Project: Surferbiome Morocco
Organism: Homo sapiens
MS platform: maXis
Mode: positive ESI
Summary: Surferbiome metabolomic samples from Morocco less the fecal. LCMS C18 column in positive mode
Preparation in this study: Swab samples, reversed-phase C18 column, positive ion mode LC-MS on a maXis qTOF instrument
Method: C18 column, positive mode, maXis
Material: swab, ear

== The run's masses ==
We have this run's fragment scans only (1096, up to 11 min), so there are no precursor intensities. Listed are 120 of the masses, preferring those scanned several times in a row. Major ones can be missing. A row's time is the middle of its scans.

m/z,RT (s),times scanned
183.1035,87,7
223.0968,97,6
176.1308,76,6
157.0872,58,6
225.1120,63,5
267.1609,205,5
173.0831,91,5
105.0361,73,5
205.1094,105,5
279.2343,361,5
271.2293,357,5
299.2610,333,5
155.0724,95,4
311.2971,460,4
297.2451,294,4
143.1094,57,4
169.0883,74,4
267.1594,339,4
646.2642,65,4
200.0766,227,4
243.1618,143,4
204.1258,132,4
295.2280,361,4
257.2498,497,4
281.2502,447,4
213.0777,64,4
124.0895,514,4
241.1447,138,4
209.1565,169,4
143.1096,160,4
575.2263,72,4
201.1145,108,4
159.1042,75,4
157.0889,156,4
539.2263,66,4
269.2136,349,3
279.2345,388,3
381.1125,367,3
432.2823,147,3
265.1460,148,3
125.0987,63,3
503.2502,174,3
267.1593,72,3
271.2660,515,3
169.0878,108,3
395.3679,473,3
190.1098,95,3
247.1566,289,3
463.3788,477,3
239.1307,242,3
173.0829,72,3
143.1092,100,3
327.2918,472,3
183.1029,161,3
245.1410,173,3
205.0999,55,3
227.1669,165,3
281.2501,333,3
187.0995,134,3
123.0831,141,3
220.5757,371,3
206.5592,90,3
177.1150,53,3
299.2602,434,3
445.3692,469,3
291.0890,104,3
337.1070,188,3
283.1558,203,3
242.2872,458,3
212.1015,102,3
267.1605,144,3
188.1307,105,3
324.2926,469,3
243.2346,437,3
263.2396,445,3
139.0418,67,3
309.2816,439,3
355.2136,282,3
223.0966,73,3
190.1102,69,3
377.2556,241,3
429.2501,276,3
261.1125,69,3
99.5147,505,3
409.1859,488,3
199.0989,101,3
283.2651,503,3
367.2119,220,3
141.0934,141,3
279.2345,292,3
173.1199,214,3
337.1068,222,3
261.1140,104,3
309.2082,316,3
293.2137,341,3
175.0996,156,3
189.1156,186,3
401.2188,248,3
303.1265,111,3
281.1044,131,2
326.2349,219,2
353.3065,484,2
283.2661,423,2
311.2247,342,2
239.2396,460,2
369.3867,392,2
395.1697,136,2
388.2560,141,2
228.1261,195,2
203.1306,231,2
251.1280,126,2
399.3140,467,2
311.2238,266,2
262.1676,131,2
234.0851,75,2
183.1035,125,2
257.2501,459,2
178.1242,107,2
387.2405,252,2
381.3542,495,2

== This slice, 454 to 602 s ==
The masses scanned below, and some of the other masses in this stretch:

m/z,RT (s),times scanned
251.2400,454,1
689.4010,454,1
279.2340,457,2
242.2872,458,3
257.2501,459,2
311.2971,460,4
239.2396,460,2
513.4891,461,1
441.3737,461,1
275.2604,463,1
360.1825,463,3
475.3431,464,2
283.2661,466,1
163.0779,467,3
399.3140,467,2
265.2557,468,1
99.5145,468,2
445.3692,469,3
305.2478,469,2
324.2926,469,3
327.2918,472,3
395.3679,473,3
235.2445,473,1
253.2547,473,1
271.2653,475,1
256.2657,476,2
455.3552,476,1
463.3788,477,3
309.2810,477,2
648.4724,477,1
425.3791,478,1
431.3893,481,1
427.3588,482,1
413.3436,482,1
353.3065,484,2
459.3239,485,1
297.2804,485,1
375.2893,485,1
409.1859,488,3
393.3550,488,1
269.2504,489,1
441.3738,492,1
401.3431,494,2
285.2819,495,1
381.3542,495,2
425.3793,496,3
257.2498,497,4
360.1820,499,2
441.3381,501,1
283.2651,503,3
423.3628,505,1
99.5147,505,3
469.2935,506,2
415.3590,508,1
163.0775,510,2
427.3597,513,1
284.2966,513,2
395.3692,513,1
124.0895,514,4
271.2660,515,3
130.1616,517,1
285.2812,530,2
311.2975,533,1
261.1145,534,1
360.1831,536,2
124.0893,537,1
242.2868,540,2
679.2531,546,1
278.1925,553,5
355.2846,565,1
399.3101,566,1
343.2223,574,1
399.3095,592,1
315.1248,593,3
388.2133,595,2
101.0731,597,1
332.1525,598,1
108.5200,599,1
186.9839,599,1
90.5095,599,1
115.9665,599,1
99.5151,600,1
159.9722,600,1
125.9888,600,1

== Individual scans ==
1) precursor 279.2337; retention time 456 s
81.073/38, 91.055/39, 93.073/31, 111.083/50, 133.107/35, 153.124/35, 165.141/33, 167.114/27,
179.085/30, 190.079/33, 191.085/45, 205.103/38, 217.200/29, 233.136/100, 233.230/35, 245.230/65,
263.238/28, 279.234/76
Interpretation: Tentative composition C18H31O2+. Some main peaks are unassigned, so the spectrum may be mixed.

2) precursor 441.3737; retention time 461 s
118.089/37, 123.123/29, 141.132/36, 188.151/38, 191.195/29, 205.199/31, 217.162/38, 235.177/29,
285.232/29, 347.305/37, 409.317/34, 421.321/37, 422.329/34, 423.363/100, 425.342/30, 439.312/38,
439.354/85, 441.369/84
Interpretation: Precursor loses H2O to 423.363. By mass alone: 118.089 C5H12NO2+.

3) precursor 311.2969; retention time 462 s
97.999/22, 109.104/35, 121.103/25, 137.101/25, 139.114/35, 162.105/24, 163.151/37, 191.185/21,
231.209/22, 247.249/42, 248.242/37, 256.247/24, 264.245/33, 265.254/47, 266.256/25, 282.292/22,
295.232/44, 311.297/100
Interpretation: A weak lead: FA 18:1 ethyl ester, C20H38O2, [M+H]+. Some main peaks are unassigned, so the spectrum may be mixed.

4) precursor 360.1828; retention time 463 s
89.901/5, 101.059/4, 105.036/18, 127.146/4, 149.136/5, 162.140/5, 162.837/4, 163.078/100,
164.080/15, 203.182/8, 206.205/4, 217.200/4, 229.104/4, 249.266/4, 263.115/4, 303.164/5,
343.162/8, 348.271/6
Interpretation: The ion is C20H26NO5+.
Peak assignments: m/z 303.164 C18H23O4+ (loss of C2H3NO); m/z 229.104 C18H13+; m/z 203.182 C15H23+; m/z 163.078 C10H11O2+

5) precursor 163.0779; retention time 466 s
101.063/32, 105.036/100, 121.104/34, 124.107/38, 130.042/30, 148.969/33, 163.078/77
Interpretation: Tentative composition C10H11O2+. A better scan would help confirm this.

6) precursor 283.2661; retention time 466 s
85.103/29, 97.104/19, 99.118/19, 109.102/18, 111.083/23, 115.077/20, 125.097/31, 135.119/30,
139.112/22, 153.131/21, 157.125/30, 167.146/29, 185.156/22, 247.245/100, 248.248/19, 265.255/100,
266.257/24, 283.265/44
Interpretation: The ion is C18H35O2+.
Peak assignments: m/z 283.265 C18H35O2+ precursor; m/z 265.255 C18H33O+ (loss of H2O); m/z 247.245 C18H31+ (loss of 2 H2O); m/z 185.156 C11H21O2+ (loss of C7H14); m/z 157.125 C9H17O2+; m/z 139.112 C9H15O+; m/z 135.119 C10H15+; m/z 125.097 C8H13O+; m/z 115.077 C6H11O2+; m/z 109.102 C8H13+; m/z 99.118 C7H15+; m/z 85.103 C6H13+

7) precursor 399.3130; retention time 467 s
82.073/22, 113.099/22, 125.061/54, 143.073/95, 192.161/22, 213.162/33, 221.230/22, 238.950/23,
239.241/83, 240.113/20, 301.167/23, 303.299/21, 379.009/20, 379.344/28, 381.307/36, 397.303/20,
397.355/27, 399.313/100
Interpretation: Tentative composition C23H43O5+. Some main peaks are unassigned, so the spectrum may be mixed.

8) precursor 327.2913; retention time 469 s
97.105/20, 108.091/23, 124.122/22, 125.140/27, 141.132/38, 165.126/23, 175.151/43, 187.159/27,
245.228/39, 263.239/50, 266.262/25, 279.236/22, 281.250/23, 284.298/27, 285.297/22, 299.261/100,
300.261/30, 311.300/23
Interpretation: Tentative composition C20H39O3+. Some main peaks are unassigned, so the spectrum may be mixed.

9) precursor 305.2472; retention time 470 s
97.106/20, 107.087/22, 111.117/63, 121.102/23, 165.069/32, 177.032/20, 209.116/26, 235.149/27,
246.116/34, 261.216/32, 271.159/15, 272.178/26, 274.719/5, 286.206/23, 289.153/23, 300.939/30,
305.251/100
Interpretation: By mass alone: 111.117 C8H15+, 107.087 C8H11+.

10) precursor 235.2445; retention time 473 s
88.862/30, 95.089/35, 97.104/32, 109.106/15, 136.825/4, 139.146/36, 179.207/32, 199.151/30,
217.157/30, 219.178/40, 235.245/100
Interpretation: Tentative composition C17H31+. Another ion of the same compound would help confirm this.

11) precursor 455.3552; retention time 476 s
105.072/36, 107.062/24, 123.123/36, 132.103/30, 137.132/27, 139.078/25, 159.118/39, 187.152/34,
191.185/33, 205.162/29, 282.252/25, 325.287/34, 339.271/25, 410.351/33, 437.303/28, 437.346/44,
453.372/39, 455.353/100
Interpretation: The ion is C30H47O3+.

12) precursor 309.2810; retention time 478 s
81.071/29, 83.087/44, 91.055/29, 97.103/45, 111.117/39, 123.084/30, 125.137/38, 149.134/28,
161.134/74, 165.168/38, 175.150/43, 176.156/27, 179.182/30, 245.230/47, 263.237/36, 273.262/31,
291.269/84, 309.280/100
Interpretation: The ion is C20H37O2+.
Peak assignments: m/z 309.280 C20H37O2+ precursor; m/z 291.269 C20H35O+ (loss of H2O); m/z 273.262 C20H33+ (loss of 2 H2O); m/z 263.237 C18H31O+ (loss of C2H6O); m/z 245.230 C18H29+; m/z 179.182 C13H23+; m/z 161.134 C12H17+; m/z 149.134 C11H17+; m/z 111.117 C8H15+; m/z 97.103 C7H13+; m/z 91.055 C7H7+; m/z 83.087 C6H11+; m/z 81.071 C6H9+

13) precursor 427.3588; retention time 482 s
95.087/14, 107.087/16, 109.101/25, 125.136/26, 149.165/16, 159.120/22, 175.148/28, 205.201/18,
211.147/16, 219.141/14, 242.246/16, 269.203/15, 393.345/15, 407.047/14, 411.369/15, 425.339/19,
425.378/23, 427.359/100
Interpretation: Tentative composition C29H47O2+.

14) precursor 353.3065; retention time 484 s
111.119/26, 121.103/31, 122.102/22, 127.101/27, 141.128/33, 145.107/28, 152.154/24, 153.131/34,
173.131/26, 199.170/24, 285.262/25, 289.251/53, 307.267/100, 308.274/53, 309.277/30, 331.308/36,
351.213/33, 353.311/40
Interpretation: Tentative composition C22H41O3+. Some main peaks are unassigned, so the spectrum may be mixed.

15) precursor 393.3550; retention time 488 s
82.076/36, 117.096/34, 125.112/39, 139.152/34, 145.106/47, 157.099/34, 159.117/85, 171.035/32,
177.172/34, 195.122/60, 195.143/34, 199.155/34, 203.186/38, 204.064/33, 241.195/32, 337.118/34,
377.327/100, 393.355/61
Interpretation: No confident match or formula.

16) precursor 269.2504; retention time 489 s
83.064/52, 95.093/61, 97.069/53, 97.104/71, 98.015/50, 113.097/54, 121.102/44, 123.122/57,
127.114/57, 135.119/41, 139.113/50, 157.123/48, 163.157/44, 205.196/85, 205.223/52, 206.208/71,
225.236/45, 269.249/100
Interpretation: Tentative composition C17H33O2+.

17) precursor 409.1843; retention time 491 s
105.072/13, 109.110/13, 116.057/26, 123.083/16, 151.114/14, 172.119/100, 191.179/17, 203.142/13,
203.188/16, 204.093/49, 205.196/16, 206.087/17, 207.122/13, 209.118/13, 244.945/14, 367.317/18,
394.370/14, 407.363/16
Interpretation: Tentative composition C16H29N2O10+. This spectrum alone may not be enough to confirm it.

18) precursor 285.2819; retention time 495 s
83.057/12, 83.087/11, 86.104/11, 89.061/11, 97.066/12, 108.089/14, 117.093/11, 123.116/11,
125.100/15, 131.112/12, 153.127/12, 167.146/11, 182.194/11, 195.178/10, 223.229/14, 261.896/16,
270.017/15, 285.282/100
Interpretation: Tentative composition C18H37O2+. A better scan would help confirm this.

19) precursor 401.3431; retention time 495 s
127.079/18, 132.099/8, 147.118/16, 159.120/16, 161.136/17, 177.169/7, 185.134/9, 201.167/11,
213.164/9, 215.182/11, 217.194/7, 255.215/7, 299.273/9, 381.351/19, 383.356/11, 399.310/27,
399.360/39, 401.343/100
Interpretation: Tentative composition C27H45O2+. A better scan would help confirm this. Some main peaks are unassigned, so the spectrum may be mixed.

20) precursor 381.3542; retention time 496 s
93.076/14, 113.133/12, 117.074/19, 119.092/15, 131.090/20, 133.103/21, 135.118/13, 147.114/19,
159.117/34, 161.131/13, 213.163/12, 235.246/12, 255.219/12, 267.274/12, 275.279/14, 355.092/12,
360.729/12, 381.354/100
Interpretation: Tentative composition C28H45+.

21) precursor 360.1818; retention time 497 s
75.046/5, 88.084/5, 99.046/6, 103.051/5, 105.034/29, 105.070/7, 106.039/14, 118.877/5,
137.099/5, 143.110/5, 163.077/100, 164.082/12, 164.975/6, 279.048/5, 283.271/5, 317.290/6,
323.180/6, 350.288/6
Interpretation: The ion is C20H26NO5+. Likely class: Benzene and substituted derivatives.
Peak assignments: m/z 163.077 C10H11O2+; m/z 137.099 C9H13O+; m/z 105.070 C8H9+; m/z 105.034 C7H5O+; m/z 99.046 C5H7O2+; m/z 75.046 C3H7O2+

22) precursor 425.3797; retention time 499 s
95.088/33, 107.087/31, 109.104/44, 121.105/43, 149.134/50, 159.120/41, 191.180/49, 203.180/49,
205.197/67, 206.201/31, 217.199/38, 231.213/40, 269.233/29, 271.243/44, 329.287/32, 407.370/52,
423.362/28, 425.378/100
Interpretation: The ion is C30H49O+.
Peak assignments: m/z 425.378 C30H49O+ precursor; m/z 407.370 C30H47+ (loss of H2O); m/z 329.287 C23H37O+ (loss of C7H12); m/z 271.243 C20H31+; m/z 231.213 C17H27+; m/z 217.199 C16H25+; m/z 205.197 C15H25+; m/z 203.180 C15H23+; m/z 191.180 C14H23+; m/z 159.120 C12H15+; m/z 149.134 C11H17+; m/z 109.104 C8H13+; m/z 107.087 C8H11+; m/z 95.088 C7H11+

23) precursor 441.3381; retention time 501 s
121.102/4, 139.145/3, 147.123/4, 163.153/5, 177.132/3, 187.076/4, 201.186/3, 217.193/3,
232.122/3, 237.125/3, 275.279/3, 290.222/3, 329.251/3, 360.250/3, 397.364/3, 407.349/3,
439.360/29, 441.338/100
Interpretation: The ion is C27H46NaO3+. Another ion of the same compound would help confirm this.

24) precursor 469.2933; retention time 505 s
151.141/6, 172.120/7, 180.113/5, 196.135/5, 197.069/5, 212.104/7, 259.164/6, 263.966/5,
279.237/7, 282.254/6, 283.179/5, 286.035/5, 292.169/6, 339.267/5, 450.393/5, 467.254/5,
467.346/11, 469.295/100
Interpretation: Tentative composition C27H42NaO5+. Another ion of the same compound would help confirm this.

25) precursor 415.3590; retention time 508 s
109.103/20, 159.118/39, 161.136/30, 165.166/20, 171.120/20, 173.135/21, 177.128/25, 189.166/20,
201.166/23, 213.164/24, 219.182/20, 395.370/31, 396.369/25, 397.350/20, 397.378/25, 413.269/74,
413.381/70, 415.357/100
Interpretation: Tentative composition C28H47O2+. Some main peaks are unassigned, so the spectrum may be mixed.

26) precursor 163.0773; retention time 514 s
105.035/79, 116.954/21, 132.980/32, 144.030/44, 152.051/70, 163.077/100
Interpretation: Tentative composition C10H11O2+.

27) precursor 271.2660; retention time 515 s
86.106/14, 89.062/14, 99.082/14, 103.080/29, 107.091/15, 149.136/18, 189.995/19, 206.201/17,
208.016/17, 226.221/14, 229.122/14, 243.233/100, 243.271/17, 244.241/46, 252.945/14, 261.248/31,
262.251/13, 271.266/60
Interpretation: Ion C17H35O2+, likely [M+H]+ of C17H34O2; structure open.

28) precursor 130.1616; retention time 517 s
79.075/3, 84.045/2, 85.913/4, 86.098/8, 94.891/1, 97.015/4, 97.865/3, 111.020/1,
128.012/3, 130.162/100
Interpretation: By mass alone: 86.098 C5H12N+. Possible markers: 86.098 (leucine or isoleucine immonium).

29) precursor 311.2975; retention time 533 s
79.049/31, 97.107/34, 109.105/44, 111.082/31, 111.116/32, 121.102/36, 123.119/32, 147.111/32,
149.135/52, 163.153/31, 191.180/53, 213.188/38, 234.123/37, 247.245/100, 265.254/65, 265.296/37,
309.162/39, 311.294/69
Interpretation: Likely the lipid FA 18:1 ethyl ester (C20H38O2, [M+H]+).

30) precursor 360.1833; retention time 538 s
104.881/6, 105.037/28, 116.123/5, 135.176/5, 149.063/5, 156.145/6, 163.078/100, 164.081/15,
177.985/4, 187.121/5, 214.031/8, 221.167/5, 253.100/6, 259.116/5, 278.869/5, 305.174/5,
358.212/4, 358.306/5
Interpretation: The ion is C20H26NO5+.
Peak assignments: m/z 305.174 C18H25O4+ (loss of C2HNO); m/z 259.116 C19H15O+; m/z 163.078 C10H11O2+

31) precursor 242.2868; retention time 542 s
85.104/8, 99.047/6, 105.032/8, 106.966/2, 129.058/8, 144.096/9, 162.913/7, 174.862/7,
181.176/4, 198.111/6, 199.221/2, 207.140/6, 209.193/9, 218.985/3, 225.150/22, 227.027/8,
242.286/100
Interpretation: Tentative composition C16H36N+. A better scan would help confirm this.

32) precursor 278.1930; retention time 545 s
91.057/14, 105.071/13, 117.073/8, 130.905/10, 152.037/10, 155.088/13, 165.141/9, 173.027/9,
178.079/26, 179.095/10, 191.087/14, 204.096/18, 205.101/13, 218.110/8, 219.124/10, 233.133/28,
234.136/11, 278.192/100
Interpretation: The ion is C20H24N+. Likely class: Dibenzocycloheptenes.
Peak assignments: m/z 278.192 C20H24N+ precursor; m/z 233.133 C18H17+ (loss of C2H7N); m/z 205.101 C16H13+ (loss of C4H11N); m/z 191.087 C15H11+ (loss of C5H13N); m/z 155.088 C12H11+; m/z 105.071 C8H9+; m/z 91.057 C7H7+

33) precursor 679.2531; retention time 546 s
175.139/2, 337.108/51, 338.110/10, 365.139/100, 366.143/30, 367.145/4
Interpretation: Not annotated.

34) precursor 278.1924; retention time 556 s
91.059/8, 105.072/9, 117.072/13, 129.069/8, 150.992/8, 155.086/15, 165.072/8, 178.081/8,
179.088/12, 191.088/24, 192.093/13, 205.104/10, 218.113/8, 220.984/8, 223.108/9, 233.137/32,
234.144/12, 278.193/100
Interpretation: The ion is C20H24N+.
Peak assignments: m/z 278.193 C20H24N+ precursor; m/z 233.137 C18H17+ (loss of C2H7N); m/z 205.104 C16H13+ (loss of C4H11N); m/z 191.088 C15H11+ (loss of C5H13N); m/z 179.088 C14H11+ (loss of C6H13N); m/z 165.072 C13H9+; m/z 155.086 C12H11+; m/z 117.072 C9H9+; m/z 105.072 C8H9+

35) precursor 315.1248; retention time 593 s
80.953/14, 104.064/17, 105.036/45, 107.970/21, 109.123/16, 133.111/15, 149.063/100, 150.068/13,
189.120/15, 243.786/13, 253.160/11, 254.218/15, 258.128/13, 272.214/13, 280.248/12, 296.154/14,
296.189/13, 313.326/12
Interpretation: Likely Diethylene glycol dibenzoate, O=C(OCCOCCOC(=O)c1ccccc1)c1ccccc1 (C18H18O5, [M+H]+).

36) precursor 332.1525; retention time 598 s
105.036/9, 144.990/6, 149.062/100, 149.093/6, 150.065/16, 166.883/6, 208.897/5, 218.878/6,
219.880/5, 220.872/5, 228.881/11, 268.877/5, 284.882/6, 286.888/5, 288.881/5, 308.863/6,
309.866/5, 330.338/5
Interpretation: Tentative composition C18H22NO5+.
Peak assignments: m/z 149.062 C9H9O2+; m/z 105.036 C7H5O+
Possible structures for C18H18O5 [M+NH4]+ (probability): Diethylene glycol dibenzoate, O=C(OCCOCCOC(=O)c1ccccc1)c1ccccc1 0.10; other 0.90

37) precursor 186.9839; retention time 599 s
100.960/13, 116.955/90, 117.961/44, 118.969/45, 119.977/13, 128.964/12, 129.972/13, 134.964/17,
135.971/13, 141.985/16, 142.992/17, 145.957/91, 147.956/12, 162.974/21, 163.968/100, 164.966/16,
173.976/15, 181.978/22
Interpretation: Likely inorganic or metal-containing ion.

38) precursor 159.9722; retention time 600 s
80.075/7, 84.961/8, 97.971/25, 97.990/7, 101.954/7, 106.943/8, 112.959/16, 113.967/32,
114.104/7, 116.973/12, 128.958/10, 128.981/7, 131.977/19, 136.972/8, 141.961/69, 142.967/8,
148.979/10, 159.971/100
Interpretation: Tentative composition C4H2NO4S+. A better scan would help confirm this.
Peak assignments: m/z 159.971 C4H2NO4S+ precursor; m/z 141.961 C4NO3S+ (loss of H2O); m/z 131.977 C3H2NO3S+ (loss of CO); m/z 113.967 C3NO2S+ (loss of CH2O2); m/z 97.990 C3NO3+ (loss of CH2OS); m/z 97.971 C3NOS+ (loss of CH2O3)

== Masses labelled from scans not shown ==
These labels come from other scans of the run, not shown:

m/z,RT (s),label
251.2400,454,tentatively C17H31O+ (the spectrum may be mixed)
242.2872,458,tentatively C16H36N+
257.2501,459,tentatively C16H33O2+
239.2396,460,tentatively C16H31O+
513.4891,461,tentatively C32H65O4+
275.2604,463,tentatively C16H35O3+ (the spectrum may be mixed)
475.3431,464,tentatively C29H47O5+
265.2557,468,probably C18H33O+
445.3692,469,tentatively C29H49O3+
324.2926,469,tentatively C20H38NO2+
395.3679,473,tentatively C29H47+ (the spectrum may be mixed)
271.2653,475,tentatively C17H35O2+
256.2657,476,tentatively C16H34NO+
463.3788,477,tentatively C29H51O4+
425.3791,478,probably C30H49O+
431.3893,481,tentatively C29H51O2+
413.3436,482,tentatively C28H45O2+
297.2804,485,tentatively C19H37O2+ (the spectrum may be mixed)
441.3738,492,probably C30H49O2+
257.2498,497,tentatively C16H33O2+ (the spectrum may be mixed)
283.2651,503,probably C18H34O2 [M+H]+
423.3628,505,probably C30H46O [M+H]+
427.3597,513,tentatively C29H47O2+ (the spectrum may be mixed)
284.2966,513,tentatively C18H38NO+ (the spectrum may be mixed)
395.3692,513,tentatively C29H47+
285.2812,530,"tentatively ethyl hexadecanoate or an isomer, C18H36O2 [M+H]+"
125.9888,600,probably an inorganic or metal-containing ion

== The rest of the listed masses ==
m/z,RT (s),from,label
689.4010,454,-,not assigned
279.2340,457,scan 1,tentatively C18H31O2+ (the spectrum may be mixed)
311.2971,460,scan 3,"tentatively FA 18:1 ethyl ester, C20H38O2 [M+H]+ (the spectrum may be mixed)"
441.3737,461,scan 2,not assigned
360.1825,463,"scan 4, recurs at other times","C20H26NO5+ (perhaps background, or a peak's tail)"
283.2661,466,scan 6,C18H35O2+
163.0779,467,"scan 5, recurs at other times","tentatively C10H11O2+ (perhaps background, or a peak's tail)"
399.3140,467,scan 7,tentatively C23H43O5+ (the spectrum may be mixed)
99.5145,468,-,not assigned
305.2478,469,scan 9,not assigned
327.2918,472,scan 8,tentatively C20H39O3+ (the spectrum may be mixed)
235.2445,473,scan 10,tentatively C17H31+
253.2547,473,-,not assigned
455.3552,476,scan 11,probably C30H47O3+
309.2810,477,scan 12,C20H37O2+
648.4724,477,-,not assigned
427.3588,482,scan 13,tentatively C29H47O2+
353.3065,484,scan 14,tentatively C22H41O3+ (the spectrum may be mixed)
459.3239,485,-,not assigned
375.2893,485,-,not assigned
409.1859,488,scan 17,tentatively C16H29N2O10+
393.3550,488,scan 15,not assigned
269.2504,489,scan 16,tentatively C17H33O2+
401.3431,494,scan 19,tentatively C27H45O2+ (the spectrum may be mixed)
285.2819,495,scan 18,tentatively C18H37O2+
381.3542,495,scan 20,tentatively C28H45+
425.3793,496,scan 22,C30H49O+
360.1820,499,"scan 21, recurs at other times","C20H26NO5+ (perhaps background, or a peak's tail)"
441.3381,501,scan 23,probably C27H46NaO3+
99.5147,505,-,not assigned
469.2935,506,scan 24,tentatively C27H42NaO5+
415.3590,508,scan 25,tentatively C28H47O2+ (the spectrum may be mixed)
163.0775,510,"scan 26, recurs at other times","tentatively C10H11O2+ (perhaps background, or a peak's tail)"
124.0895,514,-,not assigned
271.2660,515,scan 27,probably C17H34O2 [M+H]+
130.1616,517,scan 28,not assigned
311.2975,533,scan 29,"likely FA 18:1 ethyl ester, C20H38O2 [M+H]+"
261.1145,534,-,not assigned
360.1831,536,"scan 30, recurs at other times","C20H26NO5+ (perhaps background, or a peak's tail)"
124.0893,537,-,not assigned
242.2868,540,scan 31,tentatively C16H36N+
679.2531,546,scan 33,not assigned
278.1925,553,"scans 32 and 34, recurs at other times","C20H24N+ (perhaps background, or a peak's tail)"
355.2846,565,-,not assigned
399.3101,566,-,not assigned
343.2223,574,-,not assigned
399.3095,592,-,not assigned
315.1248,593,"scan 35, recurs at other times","likely Diethylene glycol dibenzoate, C18H18O5 [M+H]+, usually a lab contaminant (perhaps background, or a peak's tail)"
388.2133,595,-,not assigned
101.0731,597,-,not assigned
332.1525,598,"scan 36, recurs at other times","tentatively C18H22NO5+ (perhaps background, or a peak's tail)"
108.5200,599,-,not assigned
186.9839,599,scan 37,probably an inorganic or metal-containing ion
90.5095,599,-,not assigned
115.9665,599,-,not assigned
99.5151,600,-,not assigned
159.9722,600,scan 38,tentatively C4H2NO4S+